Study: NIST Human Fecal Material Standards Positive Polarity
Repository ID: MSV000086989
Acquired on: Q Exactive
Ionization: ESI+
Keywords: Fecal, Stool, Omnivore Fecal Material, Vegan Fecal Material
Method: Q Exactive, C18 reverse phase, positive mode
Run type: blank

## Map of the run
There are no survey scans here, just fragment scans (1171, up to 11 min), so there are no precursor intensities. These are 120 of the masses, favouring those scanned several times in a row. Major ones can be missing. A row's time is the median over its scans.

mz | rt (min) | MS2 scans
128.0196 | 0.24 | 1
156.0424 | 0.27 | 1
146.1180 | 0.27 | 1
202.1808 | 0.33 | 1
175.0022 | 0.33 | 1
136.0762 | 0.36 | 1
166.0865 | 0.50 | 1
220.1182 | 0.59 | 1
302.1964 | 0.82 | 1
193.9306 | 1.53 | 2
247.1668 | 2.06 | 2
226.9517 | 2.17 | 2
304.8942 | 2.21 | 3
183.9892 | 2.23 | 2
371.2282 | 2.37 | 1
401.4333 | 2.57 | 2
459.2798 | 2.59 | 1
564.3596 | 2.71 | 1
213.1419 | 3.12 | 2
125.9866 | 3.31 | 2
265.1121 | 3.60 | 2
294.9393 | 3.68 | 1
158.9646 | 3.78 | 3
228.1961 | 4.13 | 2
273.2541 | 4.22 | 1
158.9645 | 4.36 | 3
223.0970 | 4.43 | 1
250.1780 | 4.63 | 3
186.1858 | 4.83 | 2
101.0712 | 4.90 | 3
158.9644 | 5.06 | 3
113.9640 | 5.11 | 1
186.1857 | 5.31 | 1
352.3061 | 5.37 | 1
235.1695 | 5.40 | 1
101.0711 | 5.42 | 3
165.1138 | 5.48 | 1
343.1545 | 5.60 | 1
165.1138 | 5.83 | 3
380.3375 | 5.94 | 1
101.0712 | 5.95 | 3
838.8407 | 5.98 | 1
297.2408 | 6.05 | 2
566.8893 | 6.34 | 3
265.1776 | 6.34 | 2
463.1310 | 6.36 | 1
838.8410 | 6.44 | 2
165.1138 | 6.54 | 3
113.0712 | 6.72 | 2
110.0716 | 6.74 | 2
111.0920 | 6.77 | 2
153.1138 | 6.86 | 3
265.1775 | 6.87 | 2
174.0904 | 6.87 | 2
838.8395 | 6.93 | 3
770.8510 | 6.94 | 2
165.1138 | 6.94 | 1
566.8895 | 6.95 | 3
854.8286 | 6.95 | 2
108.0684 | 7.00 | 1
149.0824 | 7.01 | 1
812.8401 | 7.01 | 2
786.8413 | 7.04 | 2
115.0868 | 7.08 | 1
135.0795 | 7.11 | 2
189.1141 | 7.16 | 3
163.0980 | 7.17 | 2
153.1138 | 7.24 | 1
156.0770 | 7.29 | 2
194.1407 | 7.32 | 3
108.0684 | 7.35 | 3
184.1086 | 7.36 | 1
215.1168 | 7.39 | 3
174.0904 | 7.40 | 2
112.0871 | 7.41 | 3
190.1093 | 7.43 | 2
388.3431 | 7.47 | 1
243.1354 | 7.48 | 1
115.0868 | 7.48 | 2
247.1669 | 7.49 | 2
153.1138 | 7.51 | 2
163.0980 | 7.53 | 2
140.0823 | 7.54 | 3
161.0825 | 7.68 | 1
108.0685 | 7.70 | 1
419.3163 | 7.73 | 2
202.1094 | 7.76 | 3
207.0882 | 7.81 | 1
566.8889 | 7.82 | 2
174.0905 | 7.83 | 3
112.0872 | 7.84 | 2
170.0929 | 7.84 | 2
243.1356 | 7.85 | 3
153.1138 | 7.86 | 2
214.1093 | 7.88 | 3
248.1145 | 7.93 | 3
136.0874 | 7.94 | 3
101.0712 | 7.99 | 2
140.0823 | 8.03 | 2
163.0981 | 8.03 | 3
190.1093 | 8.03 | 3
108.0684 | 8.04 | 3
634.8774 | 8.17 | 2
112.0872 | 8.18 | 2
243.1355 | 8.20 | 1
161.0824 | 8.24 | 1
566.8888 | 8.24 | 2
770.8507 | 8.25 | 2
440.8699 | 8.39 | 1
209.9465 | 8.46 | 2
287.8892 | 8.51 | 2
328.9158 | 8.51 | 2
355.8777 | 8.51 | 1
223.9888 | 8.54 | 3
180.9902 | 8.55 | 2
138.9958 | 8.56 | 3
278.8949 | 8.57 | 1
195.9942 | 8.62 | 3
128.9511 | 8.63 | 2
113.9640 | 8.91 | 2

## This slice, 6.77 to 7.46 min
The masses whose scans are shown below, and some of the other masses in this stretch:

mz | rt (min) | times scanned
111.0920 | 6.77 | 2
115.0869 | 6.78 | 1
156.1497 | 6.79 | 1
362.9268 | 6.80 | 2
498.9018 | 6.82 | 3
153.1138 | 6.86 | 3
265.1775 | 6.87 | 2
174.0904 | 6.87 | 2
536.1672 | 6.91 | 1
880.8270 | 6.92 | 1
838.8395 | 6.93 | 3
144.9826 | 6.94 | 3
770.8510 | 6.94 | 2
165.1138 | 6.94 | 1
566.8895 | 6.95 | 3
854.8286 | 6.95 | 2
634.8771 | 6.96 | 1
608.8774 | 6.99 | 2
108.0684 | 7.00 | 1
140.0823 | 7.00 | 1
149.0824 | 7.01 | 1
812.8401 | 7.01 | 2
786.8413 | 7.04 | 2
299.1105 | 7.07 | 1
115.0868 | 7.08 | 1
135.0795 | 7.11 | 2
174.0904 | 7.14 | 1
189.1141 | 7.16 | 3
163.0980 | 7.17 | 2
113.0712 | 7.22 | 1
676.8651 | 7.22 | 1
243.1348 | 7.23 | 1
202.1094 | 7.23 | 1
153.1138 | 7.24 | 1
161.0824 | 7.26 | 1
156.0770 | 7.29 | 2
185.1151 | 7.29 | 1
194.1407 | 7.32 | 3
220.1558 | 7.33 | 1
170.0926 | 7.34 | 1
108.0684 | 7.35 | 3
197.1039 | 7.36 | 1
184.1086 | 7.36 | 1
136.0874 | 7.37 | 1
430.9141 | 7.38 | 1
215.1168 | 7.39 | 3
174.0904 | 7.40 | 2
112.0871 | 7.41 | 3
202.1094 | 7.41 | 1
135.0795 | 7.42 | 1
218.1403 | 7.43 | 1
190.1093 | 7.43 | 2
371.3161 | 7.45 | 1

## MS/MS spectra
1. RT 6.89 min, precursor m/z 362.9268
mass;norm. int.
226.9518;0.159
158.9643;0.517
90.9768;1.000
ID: Likely salt cluster ion.

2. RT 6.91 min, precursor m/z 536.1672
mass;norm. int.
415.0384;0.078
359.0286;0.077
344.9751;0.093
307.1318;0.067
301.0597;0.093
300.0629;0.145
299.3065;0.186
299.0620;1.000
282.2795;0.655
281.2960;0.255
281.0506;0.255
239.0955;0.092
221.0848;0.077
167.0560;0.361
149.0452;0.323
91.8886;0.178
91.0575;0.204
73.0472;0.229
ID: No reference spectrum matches. No confident formula.

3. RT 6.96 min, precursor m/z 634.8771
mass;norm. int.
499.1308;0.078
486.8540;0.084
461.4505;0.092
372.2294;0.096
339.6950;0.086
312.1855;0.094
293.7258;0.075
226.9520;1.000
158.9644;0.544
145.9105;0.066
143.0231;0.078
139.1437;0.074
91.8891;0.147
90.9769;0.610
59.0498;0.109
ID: Likely salt cluster ion.

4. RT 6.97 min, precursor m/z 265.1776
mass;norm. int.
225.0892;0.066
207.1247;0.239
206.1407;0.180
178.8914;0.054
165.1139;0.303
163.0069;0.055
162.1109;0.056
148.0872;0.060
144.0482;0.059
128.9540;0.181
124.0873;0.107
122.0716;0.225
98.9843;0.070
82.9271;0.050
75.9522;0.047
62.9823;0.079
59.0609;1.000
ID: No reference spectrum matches. Tentative formulas, best first: C12H21N6O+ 0.34. Low-mass fragments fit 148.0872 C8H10N3+, 59.0609 C2H7N2+.

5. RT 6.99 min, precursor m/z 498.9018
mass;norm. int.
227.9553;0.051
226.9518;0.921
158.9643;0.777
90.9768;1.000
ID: Likely salt cluster ion.

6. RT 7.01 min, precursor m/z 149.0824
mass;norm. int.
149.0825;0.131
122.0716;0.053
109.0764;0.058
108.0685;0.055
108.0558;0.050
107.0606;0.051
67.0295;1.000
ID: C7H9N4+; most likely C7H8N4 as [M+H]+. No structure assigned.
Peaks:
- 67.0295 = C3H3N2+ loss of C4H6N2
- 107.0606 = C6H7N2+ loss of CH2N2
- 108.0558 = C5H6N3+ loss of C2H3N
- 109.0764 = C6H9N2+ loss of CN2
- 122.0716 = C6H8N3+ loss of HCN
- 149.0825 = C7H9N4+ precursor
Candidates for C7H8N4 [M+H]+, with the chance of each:
- (2,6-dimethylpyrimidin-4-yl)cyanamide, Cc1cc(NC#N)nc(C)n1 (40%)
- (4,6-Dimethylpyrimidin-2-yl)cyanamide, Cc1cc(C)nc(NC#N)n1 (14%)
- 5,7-dimethyl-[1,2,4]triazolo[1,5-a]pyrimidine, Cc1cc(C)n2ncnc2n1 (10%)
- something else (36%)

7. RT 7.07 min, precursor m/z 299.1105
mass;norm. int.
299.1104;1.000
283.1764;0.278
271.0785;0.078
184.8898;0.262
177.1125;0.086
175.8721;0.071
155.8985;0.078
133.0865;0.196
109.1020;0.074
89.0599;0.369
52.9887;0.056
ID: Ion formula probably C12H20NaO7+.
Peaks:
- 89.0599 = C4H9O2+
- 109.1020 = C8H13+
- 133.0865 = C6H13O3+
- 177.1125 = C8H17O4+
- 271.0785 = C10H16NaO7+ loss of C2H4
- 299.1104 = C12H20NaO7+ precursor

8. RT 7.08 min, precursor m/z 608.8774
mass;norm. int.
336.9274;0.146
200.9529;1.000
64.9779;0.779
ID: Likely inorganic or metal-containing ion.

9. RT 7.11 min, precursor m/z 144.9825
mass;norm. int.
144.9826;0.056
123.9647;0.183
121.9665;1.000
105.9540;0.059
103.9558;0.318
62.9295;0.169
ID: Likely inorganic or metal-containing ion.

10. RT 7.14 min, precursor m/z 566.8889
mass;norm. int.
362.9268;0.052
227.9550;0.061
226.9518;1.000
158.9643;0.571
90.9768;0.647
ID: Likely salt cluster ion.

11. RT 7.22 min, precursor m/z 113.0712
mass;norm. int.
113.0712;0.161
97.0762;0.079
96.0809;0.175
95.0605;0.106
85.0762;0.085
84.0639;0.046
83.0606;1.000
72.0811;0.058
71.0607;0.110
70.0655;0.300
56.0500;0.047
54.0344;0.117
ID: C5H9N2O+; most likely C5H8N2O as [M+H]+. No structure assigned.
Peaks:
- 54.0344 = C3H4N+ loss of C2H5NO
- 56.0500 = C3H6N+ loss of C2H3NO
- 70.0655 = C4H8N+ loss of HNCO
- 71.0607 = C3H7N2+ loss of C2H2O
- 83.0606 = C4H7N2+ loss of CH2O
- 85.0762 = C4H9N2+ loss of CO
- 95.0605 = C5H7N2+ loss of H2O
- 113.0712 = C5H9N2O+ precursor

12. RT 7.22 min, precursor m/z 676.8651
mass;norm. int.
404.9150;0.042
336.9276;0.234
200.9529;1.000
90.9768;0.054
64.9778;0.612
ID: Likely inorganic or metal-containing ion.

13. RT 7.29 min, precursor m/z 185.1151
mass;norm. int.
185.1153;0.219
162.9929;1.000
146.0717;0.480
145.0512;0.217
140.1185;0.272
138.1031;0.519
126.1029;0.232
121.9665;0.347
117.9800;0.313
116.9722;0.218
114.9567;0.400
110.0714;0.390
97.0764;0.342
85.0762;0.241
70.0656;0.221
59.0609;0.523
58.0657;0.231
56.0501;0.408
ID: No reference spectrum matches. No confident formula. Low-mass fragments fit 140.1185 C7H14N3+, 110.0714 C5H8N3+.

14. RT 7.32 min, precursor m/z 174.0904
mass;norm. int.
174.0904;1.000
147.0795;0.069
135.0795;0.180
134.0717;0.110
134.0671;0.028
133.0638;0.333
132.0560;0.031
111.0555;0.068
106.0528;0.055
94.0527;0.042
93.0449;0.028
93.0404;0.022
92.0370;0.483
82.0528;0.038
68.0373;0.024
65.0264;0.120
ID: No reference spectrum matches. No confident formula. Precursor loses HCN to 147.0795.

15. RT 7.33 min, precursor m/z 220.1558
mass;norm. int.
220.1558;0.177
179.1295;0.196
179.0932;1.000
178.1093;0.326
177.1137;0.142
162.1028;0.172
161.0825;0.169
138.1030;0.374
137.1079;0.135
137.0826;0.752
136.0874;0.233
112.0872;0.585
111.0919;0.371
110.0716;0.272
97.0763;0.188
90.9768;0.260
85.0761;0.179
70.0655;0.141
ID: Ion formula probably C11H18N5+.
Peaks:
- 70.0655 = C4H8N+
- 85.0761 = C4H9N2+
- 97.0763 = C5H9N2+
- 110.0716 = C5H8N3+
- 111.0919 = C6H11N2+
- 112.0872 = C5H10N3+
- 136.0874 = C7H10N3+ loss of C4H8N2
- 137.0826 = C6H9N4+ loss of C5H9N
- 137.1079 = C8H13N2+ loss of C3H5N3
- 138.1030 = C7H12N3+ loss of C4H6N2
- 161.0825 = C8H9N4+ loss of C3H9N
- 162.1028 = C9H12N3+ loss of C2H6N2
- 178.1093 = C8H12N5+ loss of C3H6
- 179.1295 = C9H15N4+ loss of C2H3N
- 220.1558 = C11H18N5+ precursor

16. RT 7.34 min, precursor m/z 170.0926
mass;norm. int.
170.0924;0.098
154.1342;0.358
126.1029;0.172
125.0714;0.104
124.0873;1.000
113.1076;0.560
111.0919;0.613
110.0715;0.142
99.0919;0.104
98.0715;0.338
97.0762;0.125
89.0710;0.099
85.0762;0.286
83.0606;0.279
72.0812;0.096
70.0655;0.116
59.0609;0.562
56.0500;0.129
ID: C7H12N3O2+; most likely C7H11N3O2 as [M+H]+. No structure assigned.
Peaks:
- 56.0500 = C3H6N+
- 59.0609 = C2H7N2+
- 70.0655 = C4H8N+
- 72.0812 = C4H10N+ loss of C3H2N2O2
- 83.0606 = C4H7N2+ loss of C3H5NO2
- 85.0762 = C4H9N2+ loss of C3H3NO2
- 89.0710 = C3H9N2O+ loss of C4H3NO
- 97.0762 = C5H9N2+ loss of C2H3NO2
- 98.0715 = C4H8N3+ loss of C3H4O2
- 99.0919 = C5H11N2+ loss of C2HNO2
- 110.0715 = C5H8N3+ loss of C2H4O2
- 111.0919 = C6H11N2+ loss of CHNO2
- 124.0873 = C6H10N3+ loss of CH2O2
- 125.0714 = C6H9N2O+ loss of CH3NO
- 126.1029 = C6H12N3+ loss of CO2
- 170.0924 = C7H12N3O2+ precursor
Candidates, with the chance of each:
- 1-Methyl-L-histidine, Cn1cnc(CC(N)C(=O)O)c1 as [M+H]+ (6%)
- 3-methylhistidine, C[n+]1c[nH]cc1CC(N)C(=O)O as [M+H]+ (6%)
- 2-(1H-imidazol-5-ylmethylamino)propanoic acid, CC(NCc1cnc[nH]1)C(=O)O as [M+H]+ (4%)
- something else (84%)

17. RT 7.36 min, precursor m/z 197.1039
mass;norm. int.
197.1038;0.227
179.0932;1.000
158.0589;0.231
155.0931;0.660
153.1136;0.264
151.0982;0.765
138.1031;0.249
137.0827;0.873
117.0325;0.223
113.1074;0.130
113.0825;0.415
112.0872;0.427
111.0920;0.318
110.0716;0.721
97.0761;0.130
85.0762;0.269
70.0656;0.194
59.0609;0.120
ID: Ion formula probably C8H13N4O2+.
Peaks:
- 59.0609 = C2H7N2+
- 70.0656 = C4H8N+
- 85.0762 = C4H9N2+
- 97.0761 = C5H9N2+
- 110.0716 = C5H8N3+ loss of C3H5NO2
- 111.0920 = C6H11N2+ loss of C2H2N2O2
- 112.0872 = C5H10N3+ loss of C3H3NO2
- 113.0825 = C4H9N4+ loss of C4H4O2
- 113.1074 = C6H13N2+ loss of C2N2O2
- 137.0827 = C6H9N4+ loss of C2H4O2
- 138.1031 = C7H12N3+ loss of CHNO2
- 151.0982 = C7H11N4+ loss of CH2O2
- 153.1136 = C7H13N4+ loss of CO2
- 155.0931 = C6H11N4O+ loss of C2H2O
- 179.0932 = C8H11N4O+ loss of H2O
- 197.1038 = C8H13N4O2+ precursor

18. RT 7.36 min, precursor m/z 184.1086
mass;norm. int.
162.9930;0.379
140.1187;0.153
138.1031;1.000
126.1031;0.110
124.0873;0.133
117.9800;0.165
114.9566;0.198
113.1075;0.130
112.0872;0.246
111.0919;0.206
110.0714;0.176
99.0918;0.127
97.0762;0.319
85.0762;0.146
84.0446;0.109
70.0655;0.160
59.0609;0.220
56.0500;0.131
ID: C8H14N3O2+; most likely C8H13N3O2 as [M+H]+. No structure assigned.
Peaks:
- 56.0500 = C3H6N+
- 59.0609 = C2H7N2+
- 70.0655 = C4H8N+
- 84.0446 = C4H6NO+
- 85.0762 = C4H9N2+ loss of C4H5NO2
- 97.0762 = C5H9N2+ loss of C3H5NO2
- 99.0918 = C5H11N2+ loss of C3H3NO2
- 110.0714 = C5H8N3+ loss of C3H6O2
- 111.0919 = C6H11N2+ loss of C2H3NO2
- 112.0872 = C5H10N3+ loss of C3H4O2
- 113.1075 = C6H13N2+ loss of C2HNO2
- 124.0873 = C6H10N3+ loss of C2H4O2
- 126.1031 = C6H12N3+ loss of C2H2O2
- 138.1031 = C7H12N3+ loss of CH2O2
- 140.1187 = C7H14N3+ loss of CO2

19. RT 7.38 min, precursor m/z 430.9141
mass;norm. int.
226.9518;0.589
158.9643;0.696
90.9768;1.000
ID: Likely salt cluster ion.

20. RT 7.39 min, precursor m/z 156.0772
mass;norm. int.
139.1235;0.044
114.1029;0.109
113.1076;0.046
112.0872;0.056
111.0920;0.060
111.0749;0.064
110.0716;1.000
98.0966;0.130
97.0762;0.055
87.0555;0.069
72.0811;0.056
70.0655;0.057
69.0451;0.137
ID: Tentatively histidine, NC(Cc1c[nH]cn1)C(=O)O (C6H9N3O2, [M+H]+).
Peaks:
- 69.0451 = C3H5N2+ loss of C3H5NO2
- 70.0655 = C4H8N+ loss of C2H2N2O2
- 72.0811 = C4H10N+ loss of C2N2O2
- 87.0555 = C3H7N2O+ loss of C3H3NO
- 97.0762 = C5H9N2+ loss of CHNO2
- 110.0716 = C5H8N3+ loss of CH2O2
- 112.0872 = C5H10N3+ loss of CO2
Candidates for C6H9N3O2 [M+H]+, with the chance of each:
- histidine, NC(Cc1c[nH]cn1)C(=O)O (63%)
- something else (37%)

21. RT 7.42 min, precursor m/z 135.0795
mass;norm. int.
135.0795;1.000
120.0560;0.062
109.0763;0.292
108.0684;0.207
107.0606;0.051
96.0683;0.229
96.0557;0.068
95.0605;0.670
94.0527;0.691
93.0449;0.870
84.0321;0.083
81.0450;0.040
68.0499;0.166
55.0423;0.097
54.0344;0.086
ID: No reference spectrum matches. No confident formula. Precursor loses HCN to 108.0684. Low-mass fragments fit 107.0606 C6H7N2+, 96.0557 C4H6N3+, 95.0605 C5H7N2+, 93.0449 C5H5N2+, 68.0499 C4H6N+.

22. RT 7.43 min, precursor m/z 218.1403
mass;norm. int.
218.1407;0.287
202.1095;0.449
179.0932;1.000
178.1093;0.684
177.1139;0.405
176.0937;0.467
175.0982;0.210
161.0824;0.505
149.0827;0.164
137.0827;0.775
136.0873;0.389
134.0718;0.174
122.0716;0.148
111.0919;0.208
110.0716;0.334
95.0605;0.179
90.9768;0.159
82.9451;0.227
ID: Ion formula probably C10H20NO4+. The call may need more than this one scan.

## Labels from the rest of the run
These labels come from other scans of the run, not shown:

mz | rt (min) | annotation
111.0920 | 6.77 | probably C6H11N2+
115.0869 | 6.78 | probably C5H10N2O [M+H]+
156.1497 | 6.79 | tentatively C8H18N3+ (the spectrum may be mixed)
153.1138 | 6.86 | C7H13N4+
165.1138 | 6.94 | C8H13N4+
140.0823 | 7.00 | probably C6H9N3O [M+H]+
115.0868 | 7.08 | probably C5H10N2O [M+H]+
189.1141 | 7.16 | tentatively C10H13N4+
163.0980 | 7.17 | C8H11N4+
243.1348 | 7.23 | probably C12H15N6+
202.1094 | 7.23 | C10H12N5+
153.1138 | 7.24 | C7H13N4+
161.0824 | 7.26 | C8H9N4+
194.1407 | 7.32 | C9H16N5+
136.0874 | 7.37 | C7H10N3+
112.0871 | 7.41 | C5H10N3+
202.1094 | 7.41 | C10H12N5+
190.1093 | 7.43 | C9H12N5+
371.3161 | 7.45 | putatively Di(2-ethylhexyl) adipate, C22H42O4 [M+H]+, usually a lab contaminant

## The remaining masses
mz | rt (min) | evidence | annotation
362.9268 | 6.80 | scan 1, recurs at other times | probably a salt cluster ion (perhaps background, or a peak's tail)
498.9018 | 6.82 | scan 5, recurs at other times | probably a salt cluster ion (perhaps background, or a peak's tail)
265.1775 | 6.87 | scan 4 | not assigned
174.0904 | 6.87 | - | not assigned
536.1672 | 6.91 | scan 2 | not assigned
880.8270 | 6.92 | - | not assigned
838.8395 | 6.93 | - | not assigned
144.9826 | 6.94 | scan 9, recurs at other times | probably an inorganic or metal-containing ion (perhaps background, or a peak's tail)
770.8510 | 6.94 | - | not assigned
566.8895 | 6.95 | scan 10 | probably a salt cluster ion
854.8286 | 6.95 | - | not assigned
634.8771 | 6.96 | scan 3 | probably a salt cluster ion
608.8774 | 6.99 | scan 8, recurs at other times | probably an inorganic or metal-containing ion (perhaps background, or a peak's tail)
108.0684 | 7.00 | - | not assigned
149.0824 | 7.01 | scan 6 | probably C7H8N4 [M+H]+
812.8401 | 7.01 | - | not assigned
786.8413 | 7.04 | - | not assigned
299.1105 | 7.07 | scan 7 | tentatively C12H20NaO7+
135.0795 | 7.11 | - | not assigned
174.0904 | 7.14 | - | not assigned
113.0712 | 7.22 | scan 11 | probably C5H8N2O [M+H]+
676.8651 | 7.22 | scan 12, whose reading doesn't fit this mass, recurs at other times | not assigned (perhaps background, or a peak's tail)
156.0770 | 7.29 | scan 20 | tentatively histidine, C6H9N3O2 [M+H]+
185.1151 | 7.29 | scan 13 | not assigned
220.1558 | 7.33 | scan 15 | tentatively C11H18N5+
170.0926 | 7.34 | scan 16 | probably C7H11N3O2 [M+H]+
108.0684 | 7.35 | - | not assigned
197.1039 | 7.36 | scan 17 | tentatively C8H13N4O2+
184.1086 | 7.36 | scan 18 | probably C8H13N3O2 [M+H]+
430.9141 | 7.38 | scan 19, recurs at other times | probably a salt cluster ion (perhaps background, or a peak's tail)
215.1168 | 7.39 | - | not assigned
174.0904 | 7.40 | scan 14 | not assigned
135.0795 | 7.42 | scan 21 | not assigned
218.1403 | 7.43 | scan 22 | tentatively C10H20NO4+